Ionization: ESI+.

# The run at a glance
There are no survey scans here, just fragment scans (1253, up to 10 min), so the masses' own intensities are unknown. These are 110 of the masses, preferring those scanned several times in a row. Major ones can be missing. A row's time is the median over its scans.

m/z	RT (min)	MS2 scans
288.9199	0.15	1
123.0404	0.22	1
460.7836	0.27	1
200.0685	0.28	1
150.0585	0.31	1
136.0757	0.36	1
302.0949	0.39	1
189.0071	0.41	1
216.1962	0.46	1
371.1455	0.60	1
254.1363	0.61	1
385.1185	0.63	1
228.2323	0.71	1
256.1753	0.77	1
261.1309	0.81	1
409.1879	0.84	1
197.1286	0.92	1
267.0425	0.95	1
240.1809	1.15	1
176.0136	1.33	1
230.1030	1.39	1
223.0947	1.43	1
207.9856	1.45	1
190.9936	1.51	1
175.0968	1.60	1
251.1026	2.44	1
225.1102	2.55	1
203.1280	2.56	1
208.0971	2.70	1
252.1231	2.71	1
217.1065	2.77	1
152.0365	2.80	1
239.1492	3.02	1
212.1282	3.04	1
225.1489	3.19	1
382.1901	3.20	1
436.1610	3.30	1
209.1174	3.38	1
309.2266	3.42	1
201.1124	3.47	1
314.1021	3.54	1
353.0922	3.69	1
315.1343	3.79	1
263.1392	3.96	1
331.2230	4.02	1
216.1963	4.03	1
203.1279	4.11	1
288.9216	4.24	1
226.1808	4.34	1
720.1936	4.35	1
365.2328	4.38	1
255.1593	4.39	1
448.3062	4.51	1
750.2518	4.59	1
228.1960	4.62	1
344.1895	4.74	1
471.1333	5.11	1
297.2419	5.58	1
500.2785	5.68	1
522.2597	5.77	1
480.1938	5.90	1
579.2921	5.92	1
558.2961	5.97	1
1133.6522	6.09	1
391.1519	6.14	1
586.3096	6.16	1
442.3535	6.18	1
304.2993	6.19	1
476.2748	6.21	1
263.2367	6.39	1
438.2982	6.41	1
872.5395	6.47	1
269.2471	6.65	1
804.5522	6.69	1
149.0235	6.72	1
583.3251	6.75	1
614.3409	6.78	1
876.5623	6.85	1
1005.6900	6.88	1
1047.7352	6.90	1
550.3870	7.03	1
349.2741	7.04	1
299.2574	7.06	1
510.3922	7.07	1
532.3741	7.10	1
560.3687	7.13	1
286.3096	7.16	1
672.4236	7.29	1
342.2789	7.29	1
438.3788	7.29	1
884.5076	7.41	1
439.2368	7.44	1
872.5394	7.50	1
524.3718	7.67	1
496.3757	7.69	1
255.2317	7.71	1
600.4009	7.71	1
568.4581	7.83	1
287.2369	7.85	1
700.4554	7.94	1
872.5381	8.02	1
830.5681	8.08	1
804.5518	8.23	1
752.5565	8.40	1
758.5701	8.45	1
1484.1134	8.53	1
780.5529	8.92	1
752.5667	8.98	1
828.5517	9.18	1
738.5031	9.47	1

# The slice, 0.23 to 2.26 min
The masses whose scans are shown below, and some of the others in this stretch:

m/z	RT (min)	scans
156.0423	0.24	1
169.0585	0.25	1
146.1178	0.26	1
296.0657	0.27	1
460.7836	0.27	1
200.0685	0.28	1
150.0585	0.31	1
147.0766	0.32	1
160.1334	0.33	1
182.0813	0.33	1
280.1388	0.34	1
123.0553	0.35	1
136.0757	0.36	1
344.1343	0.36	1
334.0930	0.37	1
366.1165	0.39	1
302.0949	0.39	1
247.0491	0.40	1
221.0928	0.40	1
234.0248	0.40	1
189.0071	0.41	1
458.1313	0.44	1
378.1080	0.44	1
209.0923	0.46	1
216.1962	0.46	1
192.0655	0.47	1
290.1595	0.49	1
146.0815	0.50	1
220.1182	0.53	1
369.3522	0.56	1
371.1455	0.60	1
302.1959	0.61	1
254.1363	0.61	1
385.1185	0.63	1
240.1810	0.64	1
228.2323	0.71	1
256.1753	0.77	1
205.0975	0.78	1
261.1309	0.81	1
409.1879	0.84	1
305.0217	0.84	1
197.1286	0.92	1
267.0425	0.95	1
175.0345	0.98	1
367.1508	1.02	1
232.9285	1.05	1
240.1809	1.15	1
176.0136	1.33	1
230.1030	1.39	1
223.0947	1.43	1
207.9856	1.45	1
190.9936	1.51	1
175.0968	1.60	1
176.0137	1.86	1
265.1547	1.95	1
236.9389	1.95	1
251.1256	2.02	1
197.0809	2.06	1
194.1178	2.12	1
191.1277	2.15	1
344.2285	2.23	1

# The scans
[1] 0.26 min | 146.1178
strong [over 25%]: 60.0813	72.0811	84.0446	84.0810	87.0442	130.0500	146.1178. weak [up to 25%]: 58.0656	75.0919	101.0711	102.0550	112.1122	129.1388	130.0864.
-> Ion formula C7H16NO2+; adduct and structure open. Estimated probability 1.00.
Peak formulas, by exact mass:
  60.0813 C3H10N+
  72.0811 C4H10N+
  84.0446 C4H6NO+
  84.0810 C5H10N+
  87.0442 C4H7O2+
  130.0864 C6H12NO2+
  146.1178 C7H16NO2+ precursor

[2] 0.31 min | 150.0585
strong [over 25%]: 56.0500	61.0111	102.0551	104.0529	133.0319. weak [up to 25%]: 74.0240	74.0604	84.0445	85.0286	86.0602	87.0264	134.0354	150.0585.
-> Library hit: Methionine; C5H11NO2S; [M+H]+; CSCCC(N)C(=O)O. No standard was run, so an isomer is possible. (Carboxylic acids and derivatives).
Peak formulas, by exact mass:
  56.0500 C3H6N+
  61.0111 C2H5S+
  74.0240 C2H4NO2+
  74.0604 C3H8NO+
  84.0445 C4H6NO+
  85.0286 C4H5O2+
  87.0264 C4H7S+
  102.0551 C4H8NO2+
  104.0529 C4H10NS+
  133.0319 C5H9O2S+
  150.0585 C5H12NO2S+ precursor

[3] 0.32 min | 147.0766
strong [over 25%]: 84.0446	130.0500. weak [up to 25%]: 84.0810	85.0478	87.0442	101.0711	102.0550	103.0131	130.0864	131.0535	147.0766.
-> Level 2: Glutamine | C5H10N2O3 | [M+H]+ | NC(=O)CCC(N)C(=O)O. Belongs to Organic acids and derivatives > Carboxylic acids and derivatives.
Peak formulas, by exact mass:
  84.0446 C4H6NO+
  101.0711 C4H9N2O+
  102.0550 C4H8NO2+
  130.0500 C5H8NO3+
  147.0766 C5H11N2O3+ precursor

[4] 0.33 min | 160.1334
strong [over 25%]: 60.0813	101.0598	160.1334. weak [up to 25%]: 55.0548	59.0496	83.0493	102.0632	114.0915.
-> Ion formula C8H18NO2+; adduct and structure open. Estimated probability 1.00.
Peak formulas, by exact mass:
  55.0548 C4H7+
  60.0813 C3H10N+
  83.0493 C5H7O+
  101.0598 C5H9O2+
  160.1334 C8H18NO2+ precursor

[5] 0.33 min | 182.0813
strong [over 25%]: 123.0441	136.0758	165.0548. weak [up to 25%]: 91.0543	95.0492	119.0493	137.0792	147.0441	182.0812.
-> [M+H]+ of Tyrosine (C9H11NO3); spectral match. NC(Cc1ccc(O)cc1)C(=O)O. Class: Organic acids and derivatives / Carboxylic acids and derivatives.
Peak formulas, by exact mass:
  91.0543 C7H7+
  95.0492 C6H7O+
  119.0493 C8H7O+
  123.0441 C7H7O2+
  136.0758 C8H10NO+
  147.0441 C9H7O2+
  165.0548 C9H9O3+
  182.0812 C9H12NO3+ precursor

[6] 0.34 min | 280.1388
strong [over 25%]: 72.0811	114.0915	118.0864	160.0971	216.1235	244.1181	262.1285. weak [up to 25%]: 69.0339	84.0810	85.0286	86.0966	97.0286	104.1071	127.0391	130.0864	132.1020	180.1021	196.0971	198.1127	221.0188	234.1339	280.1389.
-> Ion C11H22NO7+, likely [M+H]+ of C11H21NO7; structure open. Estimated probability 0.98. Likely class: Carboxylic acids and derivatives.
Ranked candidates for C11H21NO7 [M+H]+:
  15% CC(C)C(NC(C=O)C(O)C(O)C(O)CO)C(=O)O
  10% N-(1-deoxy-fructopyranos-1-yl)-valine betaine, CC(C)C(NCC1(O)OCC(O)C(O)C1O)C(=O)O
  7% CC(C)C(NCC(=O)C(O)C(O)C(O)CO)C(=O)O
  5% N-(1-Deoxy-1-fructosyl)valine, CC(C)C(NCC1(O)OC(CO)C(O)C1O)C(=O)O
  4% CC(C)C(NC1OC(CO)C(O)C(O)C1O)C(=O)O
  59% none of these
Peak formulas, by exact mass:
  69.0339 C4H5O+
  72.0811 C4H10N+
  84.0810 C5H10N+
  85.0286 C4H5O2+
  86.0966 C5H12N+
  97.0286 C5H5O2+
  104.1071 C5H14NO+
  114.0915 C6H12NO+
  118.0864 C5H12NO2+
  127.0391 C6H7O3+
  130.0864 C6H12NO2+
  132.1020 C6H14NO2+
  160.0971 C7H14NO3+
  196.0971 C10H14NO3+
  198.1127 C10H16NO3+
  216.1235 C10H18NO4+
  234.1339 C10H20NO5+
  244.1181 C11H18NO5+
  262.1285 C11H20NO6+
  280.1389 C11H22NO7+ precursor

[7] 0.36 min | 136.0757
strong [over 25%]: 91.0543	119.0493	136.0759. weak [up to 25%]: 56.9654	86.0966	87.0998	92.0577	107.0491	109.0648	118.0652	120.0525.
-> Ion formula C8H10NO+; adduct and structure open. May be an in-source fragment. Estimated probability 1.00.
Peak formulas, by exact mass:
  91.0543 C7H7+
  118.0652 C8H8N+
  119.0493 C8H7O+
  136.0759 C8H10NO+ precursor

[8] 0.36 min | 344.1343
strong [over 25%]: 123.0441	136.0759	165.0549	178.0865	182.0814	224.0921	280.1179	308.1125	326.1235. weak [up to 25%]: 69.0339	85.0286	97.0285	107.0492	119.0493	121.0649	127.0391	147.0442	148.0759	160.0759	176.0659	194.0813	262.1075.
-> Ion C15H22NO8+, likely [M+H]+ of C15H21NO8; structure open. Estimated probability 0.99. Likely class: Carboxylic acids and derivatives.
Ranked candidates for C15H21NO8 [M+H]+:
  10% O=C(O)C(Cc1ccc(O)cc1)NC1OC(CO)C(O)C(O)C1O
  8% N-Fructosyl tyrosine, O=C(O)C(Cc1ccc(O)cc1)NCC1(O)OC(CO)C(O)C1O
  8% N-(1-deoxy-fructopyranos-1-yl)-tyrosine betaine, O=C(O)C(Cc1ccc(O)cc1)NCC1(O)OCC(O)C(O)C1O
  5% O=C(O)C(Cc1ccc(O)cc1)NC1(CO)OC(CO)C(O)C1O
  3% O=CC(NC(Cc1ccc(O)cc1)C(=O)O)C(O)C(O)C(O)CO (in silico)
  66% none of these
Peak formulas, by exact mass:
  69.0339 C4H5O+
  85.0286 C4H5O2+
  97.0285 C5H5O2+
  107.0492 C7H7O+
  119.0493 C8H7O+
  121.0649 C8H9O+
  123.0441 C7H7O2+
  127.0391 C6H7O3+
  136.0759 C8H10NO+
  147.0442 C9H7O2+
  148.0759 C9H10NO+
  160.0759 C10H10NO+
  165.0549 C9H9O3+
  178.0865 C10H12NO2+
  182.0814 C9H12NO3+
  194.0813 C10H12NO3+
  224.0921 C11H14NO4+
  262.1075 C14H16NO4+
  280.1179 C14H18NO5+
  308.1125 C15H18NO6+
  326.1235 C15H20NO7+

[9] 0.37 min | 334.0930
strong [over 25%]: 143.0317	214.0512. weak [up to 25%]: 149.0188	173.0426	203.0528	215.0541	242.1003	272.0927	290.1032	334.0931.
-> Ion C11H21NNaO7S+, likely [M+Na]+ of C11H21NO7S; structure open. Estimated probability 0.94. Likely class: Carboxylic acids and derivatives.
Ranked candidates for C11H21NO7S [M+Na]+:
  12% CSCCC(NC(C=O)C(O)C(O)C(O)CO)C(=O)O (in silico)
  88% none of these
Peak formulas, by exact mass:
  143.0317 C4H8NaO4+
  203.0528 C6H12NaO6+
  214.0512 C7H13NNaO3S+
  242.1003 C9H17NNaO5+
  290.1032 C10H21NNaO5S+
  334.0931 C11H21NNaO7S+ precursor

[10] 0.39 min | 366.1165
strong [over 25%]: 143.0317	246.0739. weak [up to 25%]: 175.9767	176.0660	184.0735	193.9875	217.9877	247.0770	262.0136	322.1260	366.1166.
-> Elutes with scan 8, and together they fit one molecule, C15H21NO8, as [M+H]+ there and [M+Na]+ here. So this ion is probably C15H21NNaO8+.
Ranked candidates for C15H21NO8 [M+Na]+:
  9% O=CC(NC(Cc1ccc(O)cc1)C(=O)O)C(O)C(O)C(O)CO (in silico)
  7% N-(1-deoxy-fructopyranos-1-yl)-tyrosine betaine, O=C(O)C(Cc1ccc(O)cc1)NCC1(O)OCC(O)C(O)C1O
  3% O=C(O)C(Cc1ccc(O)cc1)N=CC(O)C(O)C(O)C(O)CO (in silico)
  81% none of these
Peak formulas, by exact mass:
  143.0317 C4H8NaO4+
  246.0739 C11H13NNaO4+
  322.1260 C14H21NNaO6+
  366.1166 C15H21NNaO8+ precursor

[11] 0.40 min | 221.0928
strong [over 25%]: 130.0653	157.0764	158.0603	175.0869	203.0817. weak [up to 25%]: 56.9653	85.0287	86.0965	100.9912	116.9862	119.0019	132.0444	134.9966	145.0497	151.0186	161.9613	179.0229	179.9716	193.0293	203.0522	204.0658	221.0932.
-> Ion C11H13N2O3+, likely [M+H]+ of C11H12N2O3; structure open. Estimated probability 0.96.
Ranked candidates for C11H12N2O3 [M+H]+:
  33% Oxindolylalanine, NC(CC1C(=O)Nc2ccccc21)C(=O)O
  12% O=C(O)C1CC2(O)c3ccccc3NC2N1
  5% O=CC1CC2(O)c3ccccc3NC2(O)N1
  50% none of these
Peak formulas, by exact mass:
  85.0287 C4H5O2+
  130.0653 C9H8N+
  132.0444 C8H6NO+
  157.0764 C10H9N2+
  158.0603 C10H8NO+
  175.0869 C10H11N2O+
  203.0817 C11H11N2O2+
  204.0658 C11H10NO3+
  221.0932 C11H13N2O3+ precursor

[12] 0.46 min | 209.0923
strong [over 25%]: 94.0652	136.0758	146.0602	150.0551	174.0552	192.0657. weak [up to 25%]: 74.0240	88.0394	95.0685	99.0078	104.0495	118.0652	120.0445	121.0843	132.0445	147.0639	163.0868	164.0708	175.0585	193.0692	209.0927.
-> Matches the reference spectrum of Kynurenine. Formula C10H12N2O3, ion [M+H]+, structure O=C(CC(N)C(=O)O)c1ccccc1N. Class: Organic oxygen compounds > Organooxygen compounds.
Peak formulas, by exact mass:
  74.0240 C2H4NO2+
  88.0394 C3H6NO2+
  94.0652 C6H8N+ (piece *c1ccccc1N)
  99.0078 C4H3O3+
  104.0495 C7H6N+
  118.0652 C8H8N+
  120.0445 C7H6NO+ (piece *C(=O)c1ccccc1N)
  132.0445 C8H6NO+
  136.0758 C8H10NO+ (piece *CC(=O)c1ccccc1N)
  146.0602 C9H8NO+
  150.0551 C8H8NO2+
  163.0868 C9H11N2O+
  164.0708 C9H10NO2+
  174.0552 C10H8NO2+
  192.0657 C10H10NO3+
  209.0927 C10H13N2O3+ precursor

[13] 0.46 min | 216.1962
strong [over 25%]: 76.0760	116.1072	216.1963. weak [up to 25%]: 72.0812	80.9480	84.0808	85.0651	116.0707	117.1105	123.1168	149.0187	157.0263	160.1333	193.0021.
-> Ion C12H26NO2+, likely [M+H]+ of C12H25NO2; structure open. Estimated probability 0.97.
Peak formulas, by exact mass:
  72.0812 C4H10N+
  76.0760 C3H10NO+
  84.0808 C5H10N+
  85.0651 C5H9O+
  116.0707 C5H10NO2+
  116.1072 C6H14NO+
  123.1168 C9H15+
  216.1963 C12H26NO2+ precursor

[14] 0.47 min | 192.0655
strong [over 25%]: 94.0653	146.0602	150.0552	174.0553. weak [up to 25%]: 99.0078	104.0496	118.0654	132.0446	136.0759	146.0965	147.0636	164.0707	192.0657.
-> Elutes with scan 12, and together they fit one molecule, C10H12N2O3, as [M+H]+ there and [M+H-NH3]+ here. So this ion is probably C10H10NO3+.
Peak formulas, by exact mass:
  94.0653 C6H8N+
  99.0078 C4H3O3+
  104.0496 C7H6N+
  132.0446 C8H6NO+
  146.0602 C9H8NO+
  150.0552 C8H8NO2+
  164.0707 C9H10NO2+
  174.0553 C10H8NO2+
  192.0657 C10H10NO3+ precursor

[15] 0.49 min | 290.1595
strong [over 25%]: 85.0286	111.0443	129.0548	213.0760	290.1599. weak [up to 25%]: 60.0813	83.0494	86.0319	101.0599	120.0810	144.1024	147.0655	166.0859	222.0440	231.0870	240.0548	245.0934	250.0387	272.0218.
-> [M+H]+ of CAR 6:1;O2, C13H23NO6; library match, given at the level the spectrum supports. Compound class: acylcarnitine.
Peak formulas, by exact mass:
  60.0813 C3H10N+
  83.0494 C5H7O+
  85.0286 C4H5O2+
  101.0599 C5H9O2+
  111.0443 C6H7O2+
  129.0548 C6H9O3+
  144.1024 C7H14NO2+
  213.0760 C10H13O5+
  231.0870 C10H15O6+
  290.1599 C13H24NO6+ precursor

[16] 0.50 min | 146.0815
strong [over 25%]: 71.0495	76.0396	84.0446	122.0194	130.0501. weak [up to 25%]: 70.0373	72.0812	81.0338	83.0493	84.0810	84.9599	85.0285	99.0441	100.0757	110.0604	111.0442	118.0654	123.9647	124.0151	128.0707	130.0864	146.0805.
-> Ion C6H12NO3+, likely [M+H]+ of C6H11NO3; structure open. Estimated probability 0.99. Likely class: Carboxylic acids and derivatives.
Peak formulas, by exact mass:
  71.0495 C4H7O+
  72.0812 C4H10N+
  76.0396 C2H6NO2+
  81.0338 C5H5O+
  83.0493 C5H7O+
  84.0446 C4H6NO+
  84.0810 C5H10N+
  85.0285 C4H5O2+
  99.0441 C5H7O2+
  100.0757 C5H10NO+
  110.0604 C6H8NO+
  111.0442 C6H7O2+
  128.0707 C6H10NO2+
  130.0501 C5H8NO3+
  146.0805 C6H12NO3+ precursor

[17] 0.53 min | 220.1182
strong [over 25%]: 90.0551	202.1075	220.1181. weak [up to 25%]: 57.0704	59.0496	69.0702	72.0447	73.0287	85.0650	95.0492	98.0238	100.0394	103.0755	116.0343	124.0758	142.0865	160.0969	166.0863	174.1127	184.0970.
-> [M+H]+ of pantothenic acid (C9H17NO5); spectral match. CC(C)(CO)C(O)C(=O)NCCC(=O)O. Compound class: Organooxygen compounds.
Peak formulas, by exact mass:
  57.0704 C4H9+
  59.0496 C3H7O+
  69.0702 C5H9+
  72.0447 C3H6NO+
  73.0287 C3H5O2+
  85.0650 C5H9O+
  90.0551 C3H8NO2+
  95.0492 C6H7O+
  98.0238 C4H4NO2+
  100.0394 C4H6NO2+
  103.0755 C5H11O2+ (piece *C(O)C(C)(C)CO)
  116.0343 C4H6NO3+ (piece *C(=O)NCCC(=O)O)
  124.0758 C7H10NO+
  142.0865 C7H12NO2+
  160.0969 C7H14NO3+ (piece *CNC(=O)C(O)C(C)(C)CO)
  166.0863 C9H12NO2+
  174.1127 C8H16NO3+
  184.0970 C9H14NO3+
  202.1075 C9H16NO4+
  220.1181 C9H18NO5+ precursor

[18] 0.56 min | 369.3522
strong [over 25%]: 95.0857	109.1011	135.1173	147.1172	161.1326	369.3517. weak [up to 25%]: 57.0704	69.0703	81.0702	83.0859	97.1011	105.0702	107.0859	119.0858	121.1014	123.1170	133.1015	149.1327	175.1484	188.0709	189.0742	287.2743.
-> Ion formula C27H45+; adduct and structure open. Estimated probability 1.00. Likely class: Steroids and steroid derivatives.
Peak formulas, by exact mass:
  57.0704 C4H9+
  69.0703 C5H9+
  81.0702 C6H9+
  83.0859 C6H11+
  95.0857 C7H11+
  97.1011 C7H13+
  105.0702 C8H9+
  107.0859 C8H11+
  109.1011 C8H13+
  119.0858 C9H11+
  121.1014 C9H13+
  123.1170 C9H15+
  133.1015 C10H13+
  135.1173 C10H15+
  147.1172 C11H15+
  149.1327 C11H17+
  161.1326 C12H17+
  175.1484 C13H19+
  287.2743 C21H35+
  369.3517 C27H45+ precursor

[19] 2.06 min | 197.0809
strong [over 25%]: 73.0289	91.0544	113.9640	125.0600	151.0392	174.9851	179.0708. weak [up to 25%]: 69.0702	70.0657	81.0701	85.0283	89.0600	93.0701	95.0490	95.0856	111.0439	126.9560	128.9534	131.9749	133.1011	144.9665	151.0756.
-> Ion C10H13O4+, likely [M+H]+ of C10H12O4; structure open. Estimated probability 0.94. Likely class: Organooxygen compounds.
Ranked candidates for C10H12O4 [M+H]+:
  20% beta-Hydroxypropiovanillone, COc1cc(C(=O)CCO)ccc1O
  80% none of these
Peak formulas, by exact mass:
  69.0702 C5H9+
  73.0289 C3H5O2+
  81.0701 C6H9+
  85.0283 C4H5O2+
  89.0600 C4H9O2+
  91.0544 C7H7+
  93.0701 C7H9+
  95.0490 C6H7O+
  95.0856 C7H11+
  111.0439 C6H7O2+
  125.0600 C7H9O2+
  151.0392 C8H7O3+
  151.0756 C9H11O2+
  179.0708 C10H11O3+

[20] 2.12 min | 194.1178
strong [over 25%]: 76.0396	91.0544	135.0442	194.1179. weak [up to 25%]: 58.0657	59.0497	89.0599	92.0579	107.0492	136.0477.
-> Ion formula C11H16NO2+; adduct and structure open. Estimated probability 1.00.
Peak formulas, by exact mass:
  58.0657 C3H8N+
  76.0396 C2H6NO2+
  91.0544 C7H7+
  135.0442 C8H7O2+
  194.1179 C11H16NO2+ precursor

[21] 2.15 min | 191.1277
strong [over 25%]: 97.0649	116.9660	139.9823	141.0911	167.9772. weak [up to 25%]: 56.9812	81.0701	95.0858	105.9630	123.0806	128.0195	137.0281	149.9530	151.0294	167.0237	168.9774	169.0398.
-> Ion C9H19O4+, likely [M+H]+ of C9H18O4; structure open. Estimated probability 0.95.
Peak formulas, by exact mass:
  81.0701 C6H9+
  95.0858 C7H11+
  97.0649 C6H9O+
  123.0806 C8H11O+
  141.0911 C8H13O2+

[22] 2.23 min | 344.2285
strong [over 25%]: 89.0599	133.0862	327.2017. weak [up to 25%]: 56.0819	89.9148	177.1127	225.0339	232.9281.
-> [M+NH4]+ of C14H30O8: heptaethylene glycol, OCCOCCOCCOCCOCCOCCOCCO. Estimated probability 0.95. Likely class: Organooxygen compounds.
Ranked candidates for C14H30O8 [M+NH4]+:
  95% heptaethylene glycol, OCCOCCOCCOCCOCCOCCOCCO
  5% none of these
Peak formulas, by exact mass:
  89.0599 C4H9O2+ (piece *CCOCCO)
  133.0862 C6H13O3+ (piece *CCOCCOCCO)
  177.1127 C8H17O4+ (piece *CCOCCOCCOCCO)
  327.2017 C14H31O8+

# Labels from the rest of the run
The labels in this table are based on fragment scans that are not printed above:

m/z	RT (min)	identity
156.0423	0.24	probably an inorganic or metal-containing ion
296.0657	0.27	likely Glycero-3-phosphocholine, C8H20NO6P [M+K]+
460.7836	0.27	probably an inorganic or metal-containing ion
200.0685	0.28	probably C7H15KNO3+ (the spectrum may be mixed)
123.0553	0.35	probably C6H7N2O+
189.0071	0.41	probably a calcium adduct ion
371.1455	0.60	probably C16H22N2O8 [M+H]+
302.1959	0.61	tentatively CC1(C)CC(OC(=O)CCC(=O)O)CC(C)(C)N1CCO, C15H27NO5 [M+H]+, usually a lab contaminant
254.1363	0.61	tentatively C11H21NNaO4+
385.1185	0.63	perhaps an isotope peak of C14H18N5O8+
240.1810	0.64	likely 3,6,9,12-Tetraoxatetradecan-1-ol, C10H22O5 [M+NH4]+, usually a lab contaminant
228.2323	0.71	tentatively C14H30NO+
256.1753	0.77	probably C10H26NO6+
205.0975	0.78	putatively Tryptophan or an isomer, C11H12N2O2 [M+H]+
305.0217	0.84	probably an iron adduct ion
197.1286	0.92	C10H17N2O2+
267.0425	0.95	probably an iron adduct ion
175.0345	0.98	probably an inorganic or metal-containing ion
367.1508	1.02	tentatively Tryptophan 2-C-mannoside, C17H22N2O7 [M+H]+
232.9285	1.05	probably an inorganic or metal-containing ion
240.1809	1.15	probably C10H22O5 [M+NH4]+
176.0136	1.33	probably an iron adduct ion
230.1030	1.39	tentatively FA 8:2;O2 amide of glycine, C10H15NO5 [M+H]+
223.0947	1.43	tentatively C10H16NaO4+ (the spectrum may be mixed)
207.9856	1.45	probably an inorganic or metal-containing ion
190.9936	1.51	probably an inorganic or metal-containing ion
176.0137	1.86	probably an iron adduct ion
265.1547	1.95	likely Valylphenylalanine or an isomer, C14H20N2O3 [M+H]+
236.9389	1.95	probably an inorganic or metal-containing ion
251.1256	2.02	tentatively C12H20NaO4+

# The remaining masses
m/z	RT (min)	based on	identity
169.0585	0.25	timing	probably [M+Na]+ of the molecule that gives 147.0766 (putatively Glutamine)
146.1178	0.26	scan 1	C7H16NO2+
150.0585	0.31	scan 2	putatively Methionine, C5H11NO2S [M+H]+
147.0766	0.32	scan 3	putatively Glutamine, C5H10N2O3 [M+H]+
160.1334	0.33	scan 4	C8H18NO2+
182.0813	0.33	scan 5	putatively Tyrosine, C9H11NO3 [M+H]+
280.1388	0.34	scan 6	probably C11H21NO7 [M+H]+
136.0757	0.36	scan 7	C8H10NO+
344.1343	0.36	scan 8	probably C15H21NO8 [M+H]+
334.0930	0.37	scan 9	probably C11H21NO7S [M+Na]+
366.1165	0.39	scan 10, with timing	probably [M+Na]+ of the molecule that gives 344.1343 (C15H21NO8)
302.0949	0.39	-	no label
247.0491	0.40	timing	probably [M+K]+ of the molecule that gives 209.0923 (putatively Kynurenine)
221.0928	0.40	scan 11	probably C11H12N2O3 [M+H]+
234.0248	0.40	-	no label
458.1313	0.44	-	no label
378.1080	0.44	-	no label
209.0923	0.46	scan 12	putatively Kynurenine, C10H12N2O3 [M+H]+
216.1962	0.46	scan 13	probably C12H25NO2 [M+H]+
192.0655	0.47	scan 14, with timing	probably [M+H-NH3]+ of the molecule that gives 209.0923 (putatively Kynurenine)
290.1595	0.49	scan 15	putatively CAR 6:1;O2, C13H23NO6 [M+H]+
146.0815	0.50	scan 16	probably C6H11NO3 [M+H]+
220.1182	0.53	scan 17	putatively pantothenic acid, C9H17NO5 [M+H]+
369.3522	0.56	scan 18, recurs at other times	C27H45+ (perhaps background, or a peak's tail)
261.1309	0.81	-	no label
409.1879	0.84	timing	probably [2M+H]+ of the molecule that gives 205.0975 (putatively Tryptophan or an isomer)
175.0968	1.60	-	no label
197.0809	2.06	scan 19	probably C10H12O4 [M+H]+
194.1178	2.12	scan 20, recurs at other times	C11H16NO2+ (perhaps background, or a peak's tail)
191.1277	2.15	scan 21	probably C9H18O4 [M+H]+
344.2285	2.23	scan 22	heptaethylene glycol, C14H30O8 [M+NH4]+, usually a lab contaminant

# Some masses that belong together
- At 0.32 min, 2 masses probably come from one molecule, putatively Glutamine (C5H10N2O3): 147.0766 [M+H]+ and 169.0585 [M+Na]+.
- At 0.36 min, 2 masses probably come from one molecule, C15H21NO8: 344.1343 [M+H]+ and 366.1165 [M+Na]+.
- At 0.46 min, 3 masses probably come from one molecule, putatively Kynurenine (C10H12N2O3): 209.0923 [M+H]+, 247.0491 [M+K]+ and 192.0655 [M+H-NH3]+.
- At 0.78 min, 2 masses probably come from one molecule, putatively Tryptophan or an isomer (C11H12N2O2): 205.0975 [M+H]+ and 409.1879 [2M+H]+.